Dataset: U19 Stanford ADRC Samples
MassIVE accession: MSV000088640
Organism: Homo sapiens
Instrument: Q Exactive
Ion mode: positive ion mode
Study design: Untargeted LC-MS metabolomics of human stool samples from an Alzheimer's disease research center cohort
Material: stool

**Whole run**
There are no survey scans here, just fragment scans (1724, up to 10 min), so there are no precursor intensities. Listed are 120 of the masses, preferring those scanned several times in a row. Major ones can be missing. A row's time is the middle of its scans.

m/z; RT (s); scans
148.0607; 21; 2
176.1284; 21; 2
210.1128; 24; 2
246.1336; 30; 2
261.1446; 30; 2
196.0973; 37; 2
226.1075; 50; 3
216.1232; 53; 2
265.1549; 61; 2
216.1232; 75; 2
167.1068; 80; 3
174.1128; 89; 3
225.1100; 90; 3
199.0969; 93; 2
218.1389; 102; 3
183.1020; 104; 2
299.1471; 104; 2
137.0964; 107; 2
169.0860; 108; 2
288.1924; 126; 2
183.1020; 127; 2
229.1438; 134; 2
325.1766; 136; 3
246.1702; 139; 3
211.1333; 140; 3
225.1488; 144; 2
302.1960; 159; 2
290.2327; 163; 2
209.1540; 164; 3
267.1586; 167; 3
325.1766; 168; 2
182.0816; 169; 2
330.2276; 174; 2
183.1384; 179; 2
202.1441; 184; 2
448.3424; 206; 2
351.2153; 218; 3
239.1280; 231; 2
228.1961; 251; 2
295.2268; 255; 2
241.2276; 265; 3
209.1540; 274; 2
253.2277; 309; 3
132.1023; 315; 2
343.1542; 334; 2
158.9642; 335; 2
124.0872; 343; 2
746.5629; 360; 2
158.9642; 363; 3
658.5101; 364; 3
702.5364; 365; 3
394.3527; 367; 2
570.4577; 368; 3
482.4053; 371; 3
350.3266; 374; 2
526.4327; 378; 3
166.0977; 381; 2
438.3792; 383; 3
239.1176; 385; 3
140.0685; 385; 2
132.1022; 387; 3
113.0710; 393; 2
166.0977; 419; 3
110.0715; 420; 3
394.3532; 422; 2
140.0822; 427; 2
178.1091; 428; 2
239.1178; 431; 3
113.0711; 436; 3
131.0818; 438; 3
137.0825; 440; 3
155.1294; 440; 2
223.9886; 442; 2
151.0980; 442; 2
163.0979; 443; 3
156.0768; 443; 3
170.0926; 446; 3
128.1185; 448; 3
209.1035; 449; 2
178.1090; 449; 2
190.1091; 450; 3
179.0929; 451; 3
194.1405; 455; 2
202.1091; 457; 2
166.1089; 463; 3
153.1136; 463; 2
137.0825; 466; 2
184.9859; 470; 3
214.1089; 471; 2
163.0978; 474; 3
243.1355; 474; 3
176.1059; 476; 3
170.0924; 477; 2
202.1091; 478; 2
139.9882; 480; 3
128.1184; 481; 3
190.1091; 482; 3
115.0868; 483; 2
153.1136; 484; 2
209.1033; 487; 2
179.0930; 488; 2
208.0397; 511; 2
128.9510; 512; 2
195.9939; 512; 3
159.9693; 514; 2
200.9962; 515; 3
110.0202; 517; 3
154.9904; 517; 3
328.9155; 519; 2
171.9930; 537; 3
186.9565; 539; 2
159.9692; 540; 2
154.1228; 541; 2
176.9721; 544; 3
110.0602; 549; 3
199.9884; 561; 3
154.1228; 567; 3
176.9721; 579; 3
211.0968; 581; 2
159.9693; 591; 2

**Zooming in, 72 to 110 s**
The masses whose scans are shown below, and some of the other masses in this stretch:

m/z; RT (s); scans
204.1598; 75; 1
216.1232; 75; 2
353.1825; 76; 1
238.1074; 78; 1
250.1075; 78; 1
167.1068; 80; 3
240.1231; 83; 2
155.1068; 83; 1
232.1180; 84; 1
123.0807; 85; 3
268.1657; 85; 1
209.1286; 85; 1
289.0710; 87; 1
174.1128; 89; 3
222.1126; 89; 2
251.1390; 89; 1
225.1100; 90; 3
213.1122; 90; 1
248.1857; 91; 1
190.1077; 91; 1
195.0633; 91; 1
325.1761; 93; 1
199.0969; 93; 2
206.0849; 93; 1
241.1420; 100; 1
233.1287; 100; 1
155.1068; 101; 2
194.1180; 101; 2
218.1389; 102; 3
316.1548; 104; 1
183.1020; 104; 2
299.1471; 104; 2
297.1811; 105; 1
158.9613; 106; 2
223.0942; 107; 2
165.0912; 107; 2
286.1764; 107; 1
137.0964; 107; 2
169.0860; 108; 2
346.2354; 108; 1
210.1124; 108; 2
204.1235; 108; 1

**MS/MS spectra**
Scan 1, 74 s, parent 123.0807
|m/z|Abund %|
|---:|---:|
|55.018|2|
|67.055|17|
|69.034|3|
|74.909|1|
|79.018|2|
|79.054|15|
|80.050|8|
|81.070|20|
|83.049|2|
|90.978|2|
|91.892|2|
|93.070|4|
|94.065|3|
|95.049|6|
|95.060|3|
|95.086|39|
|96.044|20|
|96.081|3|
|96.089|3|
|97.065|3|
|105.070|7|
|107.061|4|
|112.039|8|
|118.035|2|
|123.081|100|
Composition C8H11O+; not identified further. (p = 0.99).
Fragment ions:
55.018 C3H3O+ (loss of C5H8)
67.055 C5H7+ (loss of C3H4O)
69.034 C4H5O+ (loss of C4H6)
79.018 C5H3O+ (loss of C3H8)
79.054 C6H7+ (loss of C2H4O)
81.070 C6H9+ (loss of C2H2O)
83.049 C5H7O+ (loss of C3H4)
93.070 C7H9+ (loss of CH2O)
95.049 C6H7O+ (loss of C2H4)
95.086 C7H11+ (loss of CO)
97.065 C6H9O+ (loss of C2H2)
105.070 C8H9+ (loss of H2O)
123.081 C8H11O+ (precursor)

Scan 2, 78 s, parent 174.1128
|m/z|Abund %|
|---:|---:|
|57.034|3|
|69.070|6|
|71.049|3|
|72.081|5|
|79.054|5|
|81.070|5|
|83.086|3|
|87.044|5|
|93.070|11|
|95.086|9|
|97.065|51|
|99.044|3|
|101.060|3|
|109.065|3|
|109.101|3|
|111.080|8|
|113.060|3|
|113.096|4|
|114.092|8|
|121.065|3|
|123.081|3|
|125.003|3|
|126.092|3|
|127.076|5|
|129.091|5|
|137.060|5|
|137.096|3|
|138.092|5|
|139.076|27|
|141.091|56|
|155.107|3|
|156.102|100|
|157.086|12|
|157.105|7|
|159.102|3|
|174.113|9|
Composition C8H16NO3+; not identified further. (p = 0.94).
Fragment ions:
69.070 C5H9+ (loss of C3H7NO3)
72.081 C4H10N+ (loss of C4H6O3)
79.054 C6H7+
81.070 C6H9+ (loss of C2H7NO3)
87.044 C4H7O2+ (loss of C4H9NO)
93.070 C7H9+
95.086 C7H11+ (loss of CH5NO3)
97.065 C6H9O+ (loss of C2H7NO2)
111.080 C7H11O+ (loss of CH5NO2)
114.092 C6H12NO+ (loss of C2H4O2)
127.076 C7H11O2+ (loss of CH5NO)
129.091 C7H13O2+ (loss of CH3NO)
138.092 C8H12NO+ (loss of 2 H2O)
139.076 C8H11O2+ (loss of H2O + NH3)
156.102 C8H14NO2+ (loss of H2O)
157.086 C8H13O3+ (loss of NH3)
174.113 C8H16NO3+ (precursor)

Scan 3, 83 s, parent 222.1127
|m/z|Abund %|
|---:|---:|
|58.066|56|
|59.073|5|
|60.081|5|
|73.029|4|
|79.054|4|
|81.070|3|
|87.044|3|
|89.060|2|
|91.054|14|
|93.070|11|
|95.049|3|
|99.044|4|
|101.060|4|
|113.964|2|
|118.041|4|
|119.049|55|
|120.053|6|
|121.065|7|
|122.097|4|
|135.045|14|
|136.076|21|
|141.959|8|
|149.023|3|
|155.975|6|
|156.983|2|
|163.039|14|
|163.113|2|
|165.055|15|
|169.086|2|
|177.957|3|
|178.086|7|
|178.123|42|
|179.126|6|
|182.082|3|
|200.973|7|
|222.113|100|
Composition C12H16NO3+; not identified further. (p = 1.00).
Fragment ions:
58.066 C3H8N+ (loss of C9H8O3)
60.081 C3H10N+ (loss of C9H6O3)
73.029 C3H5O2+ (loss of C9H11NO)
79.054 C6H7+ (loss of C6H9NO3)
81.070 C6H9+ (loss of C6H7NO3)
87.044 C4H7O2+ (loss of C8H9NO)
91.054 C7H7+ (loss of C5H9NO3)
93.070 C7H9+ (loss of C5H7NO3)
95.049 C6H7O+ (loss of C6H9NO2)
99.044 C5H7O2+ (loss of C7H9NO)
101.060 C5H9O2+ (loss of C7H7NO)
119.049 C8H7O+ (loss of C4H9NO2)
121.065 C8H9O+ (loss of C4H7NO2)
122.097 C8H12N+ (loss of C4H4O3)
135.045 C8H7O2+ (loss of C4H9NO)
136.076 C8H10NO+ (loss of C4H6O2)
149.023 C8H5O3+ (loss of C4H11N)
163.039 C9H7O3+ (loss of C3H9N)
163.113 C11H15O+ (loss of CHNO2)
165.055 C9H9O3+ (loss of C3H7N)
178.086 C10H12NO2+ (loss of C2H4O)
178.123 C11H16NO+ (loss of CO2)
182.082 C9H12NO3+ (loss of C3H4)
222.113 C12H16NO3+ (precursor)

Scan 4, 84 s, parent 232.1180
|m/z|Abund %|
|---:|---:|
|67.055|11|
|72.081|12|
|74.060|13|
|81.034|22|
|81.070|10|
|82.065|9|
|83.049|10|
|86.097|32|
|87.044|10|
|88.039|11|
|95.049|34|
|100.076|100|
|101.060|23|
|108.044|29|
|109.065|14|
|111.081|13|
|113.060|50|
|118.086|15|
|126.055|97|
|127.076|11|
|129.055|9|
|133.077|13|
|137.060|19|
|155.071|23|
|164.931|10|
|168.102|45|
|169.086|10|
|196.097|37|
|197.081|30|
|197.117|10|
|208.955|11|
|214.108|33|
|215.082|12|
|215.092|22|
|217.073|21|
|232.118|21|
Composition C10H18NO5+; not identified further. (p = 0.99).
Fragment ions:
67.055 C5H7+ (loss of C5H11NO5)
72.081 C4H10N+ (loss of C6H8O5)
74.060 C3H8NO+ (loss of C7H10O4)
81.034 C5H5O+ (loss of C5H13NO4)
81.070 C6H9+ (loss of C4H9NO5)
82.065 C5H8N+ (loss of C5H10O5)
83.049 C5H7O+ (loss of C5H11NO4)
86.097 C5H12N+ (loss of C5H6O5)
87.044 C4H7O2+ (loss of C6H11NO3)
88.039 C3H6NO2+ (loss of C7H12O3)
95.049 C6H7O+ (loss of C4H11NO4)
100.076 C5H10NO+ (loss of C5H8O4)
101.060 C5H9O2+ (loss of C5H9NO3)
108.044 C6H6NO+
109.065 C7H9O+ (loss of C3H9NO4)
111.081 C7H11O+ (loss of C3H7NO4)
113.060 C6H9O2+ (loss of C4H9NO3)
118.086 C5H12NO2+ (loss of C5H6O3)
126.055 C6H8NO2+ (loss of C4H10O3)
127.076 C7H11O2+ (loss of C3H7NO3)
129.055 C6H9O3+ (loss of C4H9NO2)
137.060 C8H9O2+
155.071 C8H11O3+ (loss of C2H7NO2)
168.102 C9H14NO2+ (loss of CH2O2 + H2O)
169.086 C9H13O3+ (loss of CH5NO2)
196.097 C10H14NO3+ (loss of 2 H2O)
197.081 C10H13O4+ (loss of H2O + NH3)
214.108 C10H16NO4+ (loss of H2O)
215.092 C10H15O5+ (loss of NH3)
232.118 C10H18NO5+ (precursor)

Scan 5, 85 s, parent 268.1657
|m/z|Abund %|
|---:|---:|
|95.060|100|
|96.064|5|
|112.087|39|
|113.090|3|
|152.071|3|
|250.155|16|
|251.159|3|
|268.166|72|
Likely formula C13H21N3O3 ([M+H]+, ion C13H22N3O3+). (p = 0.99).
Possible structures for C13H21N3O3 [M+H]+ (probability):
O=C(O)CCCCCCC(=O)NCCc1cnc[nH]1 (in silico) 0.18
other 0.82
Fragment ions:
95.060 C5H7N2+ (loss of C8H15NO3)
112.087 C5H10N3+ (loss of C8H12O3)
250.155 C13H20N3O2+ (loss of H2O)
268.166 C13H22N3O3+ (precursor)

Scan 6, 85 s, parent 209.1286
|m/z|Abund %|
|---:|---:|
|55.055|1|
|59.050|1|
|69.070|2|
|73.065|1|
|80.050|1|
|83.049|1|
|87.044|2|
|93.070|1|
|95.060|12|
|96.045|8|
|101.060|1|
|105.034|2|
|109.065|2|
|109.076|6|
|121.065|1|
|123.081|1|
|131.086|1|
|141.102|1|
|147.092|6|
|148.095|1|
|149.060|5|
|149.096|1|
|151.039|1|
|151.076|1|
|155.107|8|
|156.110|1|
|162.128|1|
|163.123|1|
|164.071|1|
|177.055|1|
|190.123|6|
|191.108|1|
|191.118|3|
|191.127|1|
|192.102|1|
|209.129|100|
Composition C11H17N2O2+; not identified further. (p = 0.94).
Fragment ions:
55.055 C4H7+ (loss of C7H10N2O2)
59.050 C3H7O+ (loss of C8H10N2O)
69.070 C5H9+ (loss of C6H8N2O2)
73.065 C4H9O+ (loss of C7H8N2O)
80.050 C5H6N+ (loss of C6H11NO2)
83.049 C5H7O+ (loss of C6H10N2O)
87.044 C4H7O2+ (loss of C7H10N2)
93.070 C7H9+ (loss of C4H8N2O2)
95.060 C5H7N2+ (loss of C6H10O2)
96.045 C5H6NO+ (loss of C6H11NO)
101.060 C5H9O2+ (loss of C6H8N2)
105.034 C7H5O+ (loss of C4H12N2O)
109.065 C7H9O+ (loss of C4H8N2O)
109.076 C6H9N2+ (loss of C5H8O2)
121.065 C8H9O+ (loss of C3H8N2O)
123.081 C8H11O+ (loss of C3H6N2O)
131.086 C10H11+ (loss of CH6N2O2)
141.102 C7H13N2O+ (loss of C4H4O)
147.092 C9H11N2+ (loss of C2H6O2)
149.060 C9H9O2+ (loss of C2H8N2)
151.076 C9H11O2+ (loss of C2H6N2)
155.107 C9H15O2+ (loss of C2H2N2)
163.123 C10H15N2+ (loss of CH2O2)
164.071 C9H10NO2+ (loss of C2H7N)
191.118 C11H15N2O+ (loss of H2O)
192.102 C11H14NO2+ (loss of NH3)
209.129 C11H17N2O2+ (precursor)

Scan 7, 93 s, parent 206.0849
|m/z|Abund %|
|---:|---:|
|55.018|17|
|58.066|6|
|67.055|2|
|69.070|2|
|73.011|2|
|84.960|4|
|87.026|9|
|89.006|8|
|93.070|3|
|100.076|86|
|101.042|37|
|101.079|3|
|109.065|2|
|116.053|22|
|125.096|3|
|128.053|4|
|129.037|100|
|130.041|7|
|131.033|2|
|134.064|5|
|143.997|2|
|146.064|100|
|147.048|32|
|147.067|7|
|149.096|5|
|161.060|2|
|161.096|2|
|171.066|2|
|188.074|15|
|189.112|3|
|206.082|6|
Likely formula C8H15NO3S ([M+H]+, ion C8H16NO3S+). (p = 0.91). Likely class: Carboxylic acids and derivatives.
Possible structures for C8H15NO3S [M+H]+ (probability):
3-[(2R)-2-acetamidopropyl]sulfanylpropanoic acid, CC(=O)NC(C)CSCCC(=O)O 0.12
3-(3-acetamidopropylsulfanyl)propanoic acid, CC(=O)NCCCSCCC(=O)O 0.08
other 0.80
Fragment ions:
55.018 C3H3O+ (loss of C5H13NO2S)
58.066 C3H8N+ (loss of C5H8O3S)
87.026 C4H7S+ (loss of C4H9NO3)
89.006 C3H5OS+ (loss of C5H11NO2)
100.076 C5H10NO+ (loss of C3H6O2S)
101.042 C5H9S+ (loss of C3H7NO3)
116.053 C5H10NS+ (loss of C3H6O3)
129.037 C6H9OS+ (loss of C2H7NO2)
134.064 C5H12NOS+ (loss of C3H4O2)
146.064 C6H12NOS+ (loss of C2H4O2)
147.048 C6H11O2S+ (loss of C2H5NO)
188.074 C8H14NO2S+ (loss of H2O)

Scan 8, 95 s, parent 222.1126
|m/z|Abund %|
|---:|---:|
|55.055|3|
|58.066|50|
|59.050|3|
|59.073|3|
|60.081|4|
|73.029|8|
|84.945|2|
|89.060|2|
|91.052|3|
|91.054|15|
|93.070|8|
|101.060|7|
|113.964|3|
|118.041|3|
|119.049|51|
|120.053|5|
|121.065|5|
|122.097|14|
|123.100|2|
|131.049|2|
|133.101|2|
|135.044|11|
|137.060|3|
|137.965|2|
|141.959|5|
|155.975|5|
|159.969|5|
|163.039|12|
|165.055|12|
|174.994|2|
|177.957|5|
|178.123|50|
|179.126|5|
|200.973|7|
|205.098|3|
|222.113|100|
Composition C12H16NO3+; not identified further. (p = 1.00).
Fragment ions:
55.055 C4H7+ (loss of C8H9NO3)
58.066 C3H8N+ (loss of C9H8O3)
59.050 C3H7O+ (loss of C9H9NO2)
60.081 C3H10N+ (loss of C9H6O3)
73.029 C3H5O2+ (loss of C9H11NO)
91.054 C7H7+ (loss of C5H9NO3)
93.070 C7H9+ (loss of C5H7NO3)
101.060 C5H9O2+ (loss of C7H7NO)
119.049 C8H7O+ (loss of C4H9NO2)
121.065 C8H9O+ (loss of C4H7NO2)
122.097 C8H12N+ (loss of C4H4O3)
131.049 C9H7O+ (loss of C3H9NO2)
133.101 C10H13+ (loss of C2H3NO3)
135.044 C8H7O2+ (loss of C4H9NO)
137.060 C8H9O2+ (loss of C4H7NO)
163.039 C9H7O3+ (loss of C3H9N)
165.055 C9H9O3+ (loss of C3H7N)
178.123 C11H16NO+ (loss of CO2)
222.113 C12H16NO3+ (precursor)

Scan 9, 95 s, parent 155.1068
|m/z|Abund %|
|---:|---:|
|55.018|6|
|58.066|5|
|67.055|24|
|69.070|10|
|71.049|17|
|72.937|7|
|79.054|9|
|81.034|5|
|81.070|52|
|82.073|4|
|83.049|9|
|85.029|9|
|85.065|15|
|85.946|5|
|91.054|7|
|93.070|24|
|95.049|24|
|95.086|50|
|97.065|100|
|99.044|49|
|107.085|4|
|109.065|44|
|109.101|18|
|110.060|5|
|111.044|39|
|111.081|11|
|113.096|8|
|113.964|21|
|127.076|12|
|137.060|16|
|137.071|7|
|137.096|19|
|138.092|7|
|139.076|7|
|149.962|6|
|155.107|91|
Composition C9H15O2+; not identified further. (p = 1.00).
Fragment ions:
55.018 C3H3O+ (loss of C6H12O)
67.055 C5H7+ (loss of C4H8O2)
69.070 C5H9+ (loss of C4H6O2)
71.049 C4H7O+ (loss of C5H8O)
79.054 C6H7+ (loss of C3H8O2)
81.034 C5H5O+ (loss of C4H10O)
81.070 C6H9+ (loss of C3H6O2)
83.049 C5H7O+ (loss of C4H8O)
85.029 C4H5O2+ (loss of C5H10)
85.065 C5H9O+ (loss of C4H6O)
91.054 C7H7+
93.070 C7H9+ (loss of C2H6O2)
95.049 C6H7O+ (loss of C3H8O)
95.086 C7H11+ (loss of C2H4O2)
97.065 C6H9O+ (loss of C3H6O)
99.044 C5H7O2+ (loss of C4H8)
107.085 C8H11+ (loss of CH4O2)
109.065 C7H9O+ (loss of C2H6O)
109.101 C8H13+ (loss of CH2O2)
111.044 C6H7O2+ (loss of C3H8)
111.081 C7H11O+ (loss of C2H4O)
113.096 C7H13O+ (loss of C2H2O)
127.076 C7H11O2+ (loss of C2H4)
137.096 C9H13O+ (loss of H2O)
139.076 C8H11O2+ (loss of CH4)
155.107 C9H15O2+ (precursor)

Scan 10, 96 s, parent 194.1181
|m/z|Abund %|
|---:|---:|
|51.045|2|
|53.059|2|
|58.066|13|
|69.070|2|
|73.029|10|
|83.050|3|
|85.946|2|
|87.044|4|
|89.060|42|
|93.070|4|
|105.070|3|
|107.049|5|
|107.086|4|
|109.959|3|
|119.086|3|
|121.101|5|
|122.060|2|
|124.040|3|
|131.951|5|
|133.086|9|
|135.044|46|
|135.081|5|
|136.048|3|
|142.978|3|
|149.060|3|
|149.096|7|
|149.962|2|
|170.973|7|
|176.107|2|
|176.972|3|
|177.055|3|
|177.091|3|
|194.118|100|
Composition C11H16NO2+; not identified further. (p = 0.93).
Possible structures for C11H16NO2 [M]+ (probability):
(4-carboxyphenyl)methyl-trimethylazanium, C[N+](C)(C)Cc1ccc(C(=O)O)cc1 0.10
other 0.90
Fragment ions:
58.066 C3H8N+ (loss of C8H8O2)
69.070 C5H9+ (loss of C6H7NO2)
73.029 C3H5O2+ (loss of C8H11N)
83.050 C5H7O+ (loss of C6H9NO)
87.044 C4H7O2+ (loss of C7H9N)
93.070 C7H9+ (loss of C4H7NO2)
105.070 C8H9+ (loss of C3H7NO2)
107.049 C7H7O+ (loss of C4H9NO)
107.086 C8H11+ (loss of C3H5NO2)
119.086 C9H11+ (loss of C2H5NO2)
121.101 C9H13+ (loss of C2H3NO2)
122.060 C7H8NO+ (loss of C4H8O)
124.040 C6H6NO2+ (loss of C5H10)
135.044 C8H7O2+ (loss of C3H9N)
135.081 C9H11O+ (loss of C2H5NO)
149.060 C9H9O2+ (loss of C2H7N)
149.096 C10H13O+ (loss of CH3NO)
176.107 C11H14NO+ (loss of H2O)
177.091 C11H13O2+ (loss of NH3)
194.118 C11H16NO2+ (precursor)

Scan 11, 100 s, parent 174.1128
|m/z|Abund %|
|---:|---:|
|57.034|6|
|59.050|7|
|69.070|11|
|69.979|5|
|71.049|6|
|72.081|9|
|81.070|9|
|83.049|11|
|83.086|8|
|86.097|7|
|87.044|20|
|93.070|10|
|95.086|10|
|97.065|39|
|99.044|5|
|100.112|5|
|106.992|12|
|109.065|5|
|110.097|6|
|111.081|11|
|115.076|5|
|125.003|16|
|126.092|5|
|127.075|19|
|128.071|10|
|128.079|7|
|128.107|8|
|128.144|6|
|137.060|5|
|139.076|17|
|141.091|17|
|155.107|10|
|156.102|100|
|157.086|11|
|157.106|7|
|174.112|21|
Composition C8H16NO3+; not identified further. (p = 0.94).
Fragment ions:
57.034 C3H5O+ (loss of C5H11NO2)
59.050 C3H7O+ (loss of C5H9NO2)
69.070 C5H9+ (loss of C3H7NO3)
71.049 C4H7O+ (loss of C4H9NO2)
72.081 C4H10N+ (loss of C4H6O3)
81.070 C6H9+ (loss of C2H7NO3)
83.049 C5H7O+ (loss of C3H9NO2)
83.086 C6H11+ (loss of C2H5NO3)
86.097 C5H12N+ (loss of C3H4O3)
87.044 C4H7O2+ (loss of C4H9NO)
93.070 C7H9+
95.086 C7H11+ (loss of CH5NO3)
97.065 C6H9O+ (loss of C2H7NO2)
99.044 C5H7O2+ (loss of C3H9NO)
100.112 C6H14N+ (loss of C2H2O3)
109.065 C7H9O+
110.097 C7H12N+ (loss of CH2O2 + H2O)
111.081 C7H11O+ (loss of CH5NO2)
115.076 C6H11O2+ (loss of C2H5NO)
126.092 C7H12NO+ (loss of CH4O2)
127.075 C7H11O2+ (loss of CH5NO)
128.071 C6H10NO2+ (loss of C2H6O)
128.107 C7H14NO+ (loss of CH2O2)
139.076 C8H11O2+ (loss of H2O + NH3)
156.102 C8H14NO2+ (loss of H2O)
157.086 C8H13O3+ (loss of NH3)
174.112 C8H16NO3+ (precursor)

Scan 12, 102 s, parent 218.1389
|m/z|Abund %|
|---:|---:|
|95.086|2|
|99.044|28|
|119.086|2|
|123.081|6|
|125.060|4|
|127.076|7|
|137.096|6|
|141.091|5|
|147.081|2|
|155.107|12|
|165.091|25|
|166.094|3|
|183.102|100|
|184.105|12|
Likely formula C10H16O4 ([M+NH4]+, ion C10H20NO4+). (p = 0.99).
Possible structures for C10H16O4 [M+NH4]+ (probability):
6,9-dioxo-decanoic acid, CC(=O)CCC(=O)CCCCC(=O)O 0.18
other 0.82
Fragment ions:
99.044 C5H7O2+ (loss of C5H13NO2)
123.081 C8H11O+
127.076 C7H11O2+ (loss of C3H9NO2)
137.096 C9H13O+
141.091 C8H13O2+ (loss of C2H7NO2)
155.107 C9H15O2+ (loss of CH5NO2)
165.091 C10H13O2+ (loss of 2 H2O + NH3)
183.102 C10H15O3+ (loss of H2O + NH3)

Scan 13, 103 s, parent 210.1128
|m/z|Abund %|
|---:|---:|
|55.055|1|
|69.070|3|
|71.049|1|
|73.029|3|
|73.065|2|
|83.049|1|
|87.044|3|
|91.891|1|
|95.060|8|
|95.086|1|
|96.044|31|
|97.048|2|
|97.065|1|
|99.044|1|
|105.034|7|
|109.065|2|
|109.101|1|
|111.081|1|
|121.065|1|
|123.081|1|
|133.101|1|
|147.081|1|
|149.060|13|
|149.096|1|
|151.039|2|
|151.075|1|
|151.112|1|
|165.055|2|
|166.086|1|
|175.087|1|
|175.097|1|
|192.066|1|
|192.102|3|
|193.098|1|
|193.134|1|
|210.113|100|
Composition C11H16NO3+; not identified further. (p = 0.98).
Fragment ions:
69.070 C5H9+ (loss of C6H7NO3)
73.029 C3H5O2+ (loss of C8H11NO)
73.065 C4H9O+ (loss of C7H7NO2)
87.044 C4H7O2+ (loss of C7H9NO)
96.044 C5H6NO+ (loss of C6H10O2)
99.044 C5H7O2+ (loss of C6H9NO)
105.034 C7H5O+ (loss of C4H11NO2)
109.065 C7H9O+ (loss of C4H7NO2)
109.101 C8H13+ (loss of C3H3NO3)
149.060 C9H9O2+ (loss of C2H7NO)
151.039 C8H7O3+ (loss of C3H9N)
165.055 C9H9O3+ (loss of C2H7N)
192.102 C11H14NO2+ (loss of H2O)
210.113 C11H16NO3+ (precursor)

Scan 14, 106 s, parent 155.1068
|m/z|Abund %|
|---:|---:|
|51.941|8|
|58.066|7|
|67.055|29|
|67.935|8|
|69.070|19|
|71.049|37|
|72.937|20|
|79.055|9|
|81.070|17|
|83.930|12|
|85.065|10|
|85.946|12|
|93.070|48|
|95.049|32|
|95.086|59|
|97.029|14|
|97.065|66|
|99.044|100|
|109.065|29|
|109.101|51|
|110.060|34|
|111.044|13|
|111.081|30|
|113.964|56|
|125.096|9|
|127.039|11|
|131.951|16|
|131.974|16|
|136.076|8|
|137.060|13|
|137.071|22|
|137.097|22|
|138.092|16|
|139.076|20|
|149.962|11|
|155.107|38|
Composition C9H15O2+; not identified further. May be an in-source fragment. (p = 1.00).
Fragment ions:
67.055 C5H7+ (loss of C4H8O2)
69.070 C5H9+ (loss of C4H6O2)
71.049 C4H7O+ (loss of C5H8O)
79.055 C6H7+ (loss of C3H8O2)
81.070 C6H9+ (loss of C3H6O2)
85.065 C5H9O+ (loss of C4H6O)
93.070 C7H9+ (loss of C2H6O2)
95.049 C6H7O+ (loss of C3H8O)
95.086 C7H11+ (loss of C2H4O2)
97.029 C5H5O2+ (loss of C4H10)
97.065 C6H9O+ (loss of C3H6O)
99.044 C5H7O2+ (loss of C4H8)
109.065 C7H9O+ (loss of C2H6O)
109.101 C8H13+ (loss of CH2O2)
111.044 C6H7O2+ (loss of C3H8)
111.081 C7H11O+ (loss of C2H4O)
125.096 C8H13O+ (loss of CH2O)
137.097 C9H13O+ (loss of H2O)
139.076 C8H11O2+ (loss of CH4)
155.107 C9H15O2+ (precursor)

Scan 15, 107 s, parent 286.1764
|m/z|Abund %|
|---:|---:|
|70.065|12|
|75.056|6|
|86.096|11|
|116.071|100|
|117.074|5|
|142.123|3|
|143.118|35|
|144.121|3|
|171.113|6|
Likely formula C13H23N3O4 ([M+H]+, ion C13H24N3O4+). (p = 0.97).
Possible structures for C13H23N3O4 [M+H]+ (probability):
Ala-Val-Pro, CC(N)C(=O)NC(C(=O)N1CCCC1C(=O)O)C(C)C 0.51
Val-Ala-Pro, CC(NC(=O)C(N)C(C)C)C(=O)N1CCCC1C(=O)O 0.04
CC(C)CC(N)C(=O)NCC(=O)N1CCCC1C(=O)O 0.04
other 0.41
Fragment ions:
70.065 C4H8N+
75.056 C2H7N2O+
86.096 C5H12N+
116.071 C5H10NO2+ (loss of C8H14N2O2)
143.118 C7H15N2O+ (loss of C6H9NO3)
171.113 C8H15N2O2+ (loss of C5H9NO2)

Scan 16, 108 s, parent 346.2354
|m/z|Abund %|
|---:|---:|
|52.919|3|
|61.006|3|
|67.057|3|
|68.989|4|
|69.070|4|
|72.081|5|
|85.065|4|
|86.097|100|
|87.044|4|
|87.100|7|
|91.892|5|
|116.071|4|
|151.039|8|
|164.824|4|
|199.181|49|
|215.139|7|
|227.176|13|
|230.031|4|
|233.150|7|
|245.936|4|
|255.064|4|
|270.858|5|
Likely formula C16H31N3O5 ([M+H]+, ion C16H32N3O5+). (p = 0.95). Likely class: Polypeptides.
Fragment ions:
72.081 C4H10N+
85.065 C5H9O+
86.097 C5H12N+
87.044 C4H7O2+
116.071 C5H10NO2+
151.039 C8H7O3+
199.181 C11H23N2O+ (loss of C5H9NO4)
215.139 C10H19N2O3+ (loss of C6H13NO2)
227.176 C12H23N2O2+ (loss of C4H9NO3)
233.150 C10H21N2O4+ (loss of C6H11NO)

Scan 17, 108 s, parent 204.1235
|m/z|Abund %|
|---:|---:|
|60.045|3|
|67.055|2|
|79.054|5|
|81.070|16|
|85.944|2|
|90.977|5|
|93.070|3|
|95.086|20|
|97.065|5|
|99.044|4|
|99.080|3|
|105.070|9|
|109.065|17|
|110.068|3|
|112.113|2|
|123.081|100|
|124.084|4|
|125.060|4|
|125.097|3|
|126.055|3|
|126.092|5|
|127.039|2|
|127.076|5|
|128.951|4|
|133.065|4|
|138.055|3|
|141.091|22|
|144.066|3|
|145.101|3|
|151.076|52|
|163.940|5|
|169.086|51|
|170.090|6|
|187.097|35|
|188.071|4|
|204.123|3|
Likely formula C9H14O4 ([M+NH4]+, ion C9H18NO4+). (p = 0.96).
Fragment ions:
79.054 C6H7+
81.070 C6H9+ (loss of C3H9NO4)
95.086 C7H11+ (loss of C2H7NO4)
97.065 C6H9O+ (loss of C3H9NO3)
99.044 C5H7O2+ (loss of C4H11NO2)
105.070 C8H9+
109.065 C7H9O+
123.081 C8H11O+
127.076 C7H11O2+ (loss of C2H7NO2)
141.091 C8H13O2+ (loss of CH5NO2)
151.076 C9H11O2+ (loss of 2 H2O + NH3)
169.086 C9H13O3+ (loss of H2O + NH3)
187.097 C9H15O4+ (loss of NH3)
204.123 C9H18NO4+ (precursor)

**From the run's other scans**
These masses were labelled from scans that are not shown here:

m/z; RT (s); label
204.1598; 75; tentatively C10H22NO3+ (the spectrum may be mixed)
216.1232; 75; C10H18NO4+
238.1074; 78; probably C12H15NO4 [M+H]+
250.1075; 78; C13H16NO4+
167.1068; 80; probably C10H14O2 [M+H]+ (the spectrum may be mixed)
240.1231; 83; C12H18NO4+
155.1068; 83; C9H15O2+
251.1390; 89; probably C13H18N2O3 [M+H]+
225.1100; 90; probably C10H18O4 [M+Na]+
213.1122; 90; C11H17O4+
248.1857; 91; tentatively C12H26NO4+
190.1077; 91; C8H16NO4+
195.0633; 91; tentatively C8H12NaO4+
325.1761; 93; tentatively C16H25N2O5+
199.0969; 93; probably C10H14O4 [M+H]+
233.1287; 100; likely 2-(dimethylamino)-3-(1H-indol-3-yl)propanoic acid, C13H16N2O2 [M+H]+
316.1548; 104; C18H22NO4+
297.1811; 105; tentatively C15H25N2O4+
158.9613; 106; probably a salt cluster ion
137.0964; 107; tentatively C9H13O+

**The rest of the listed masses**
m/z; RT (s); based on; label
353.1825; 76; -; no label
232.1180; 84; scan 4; C10H18NO5+
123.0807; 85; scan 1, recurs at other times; C8H11O+ (perhaps background, or a peak's tail)
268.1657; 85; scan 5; probably C13H21N3O3 [M+H]+
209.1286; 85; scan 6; C11H17N2O2+
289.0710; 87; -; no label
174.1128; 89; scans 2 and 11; C8H16NO3+
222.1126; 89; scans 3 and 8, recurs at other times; C12H16NO3+ (perhaps background, or a peak's tail)
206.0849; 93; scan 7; probably C8H15NO3S [M+H]+
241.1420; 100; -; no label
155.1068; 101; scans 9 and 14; C9H15O2+
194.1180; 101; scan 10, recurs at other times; C11H16NO2+ (perhaps background, or a peak's tail)
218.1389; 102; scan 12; probably C10H16O4 [M+NH4]+
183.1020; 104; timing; probably [M+H-H2O]+ of the molecule that gives 218.1389 (C10H16O4)
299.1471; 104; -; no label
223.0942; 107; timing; probably [M+Na]+ of the molecule that gives 218.1389 (C10H16O4)
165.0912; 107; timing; probably [M+H-2H2O]+ of the molecule that gives 218.1389 (C10H16O4)
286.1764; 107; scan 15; probably C13H23N3O4 [M+H]+
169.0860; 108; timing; probably [M+H-H2O]+ of the molecule that gives 204.1235 (C9H14O4)
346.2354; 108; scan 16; probably C16H31N3O5 [M+H]+
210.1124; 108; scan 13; C11H16NO3+
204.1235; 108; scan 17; probably C9H14O4 [M+NH4]+

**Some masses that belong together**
- At 102 s, 4 masses probably come from one molecule, C10H16O4: 218.1389 [M+NH4]+, 223.0942 [M+Na]+, 183.1020 [M+H-H2O]+ and 165.0912 [M+H-2H2O]+.
- At 108 s, 2 masses probably come from one molecule, C9H14O4: 204.1235 [M+NH4]+ and 169.0860 [M+H-H2O]+.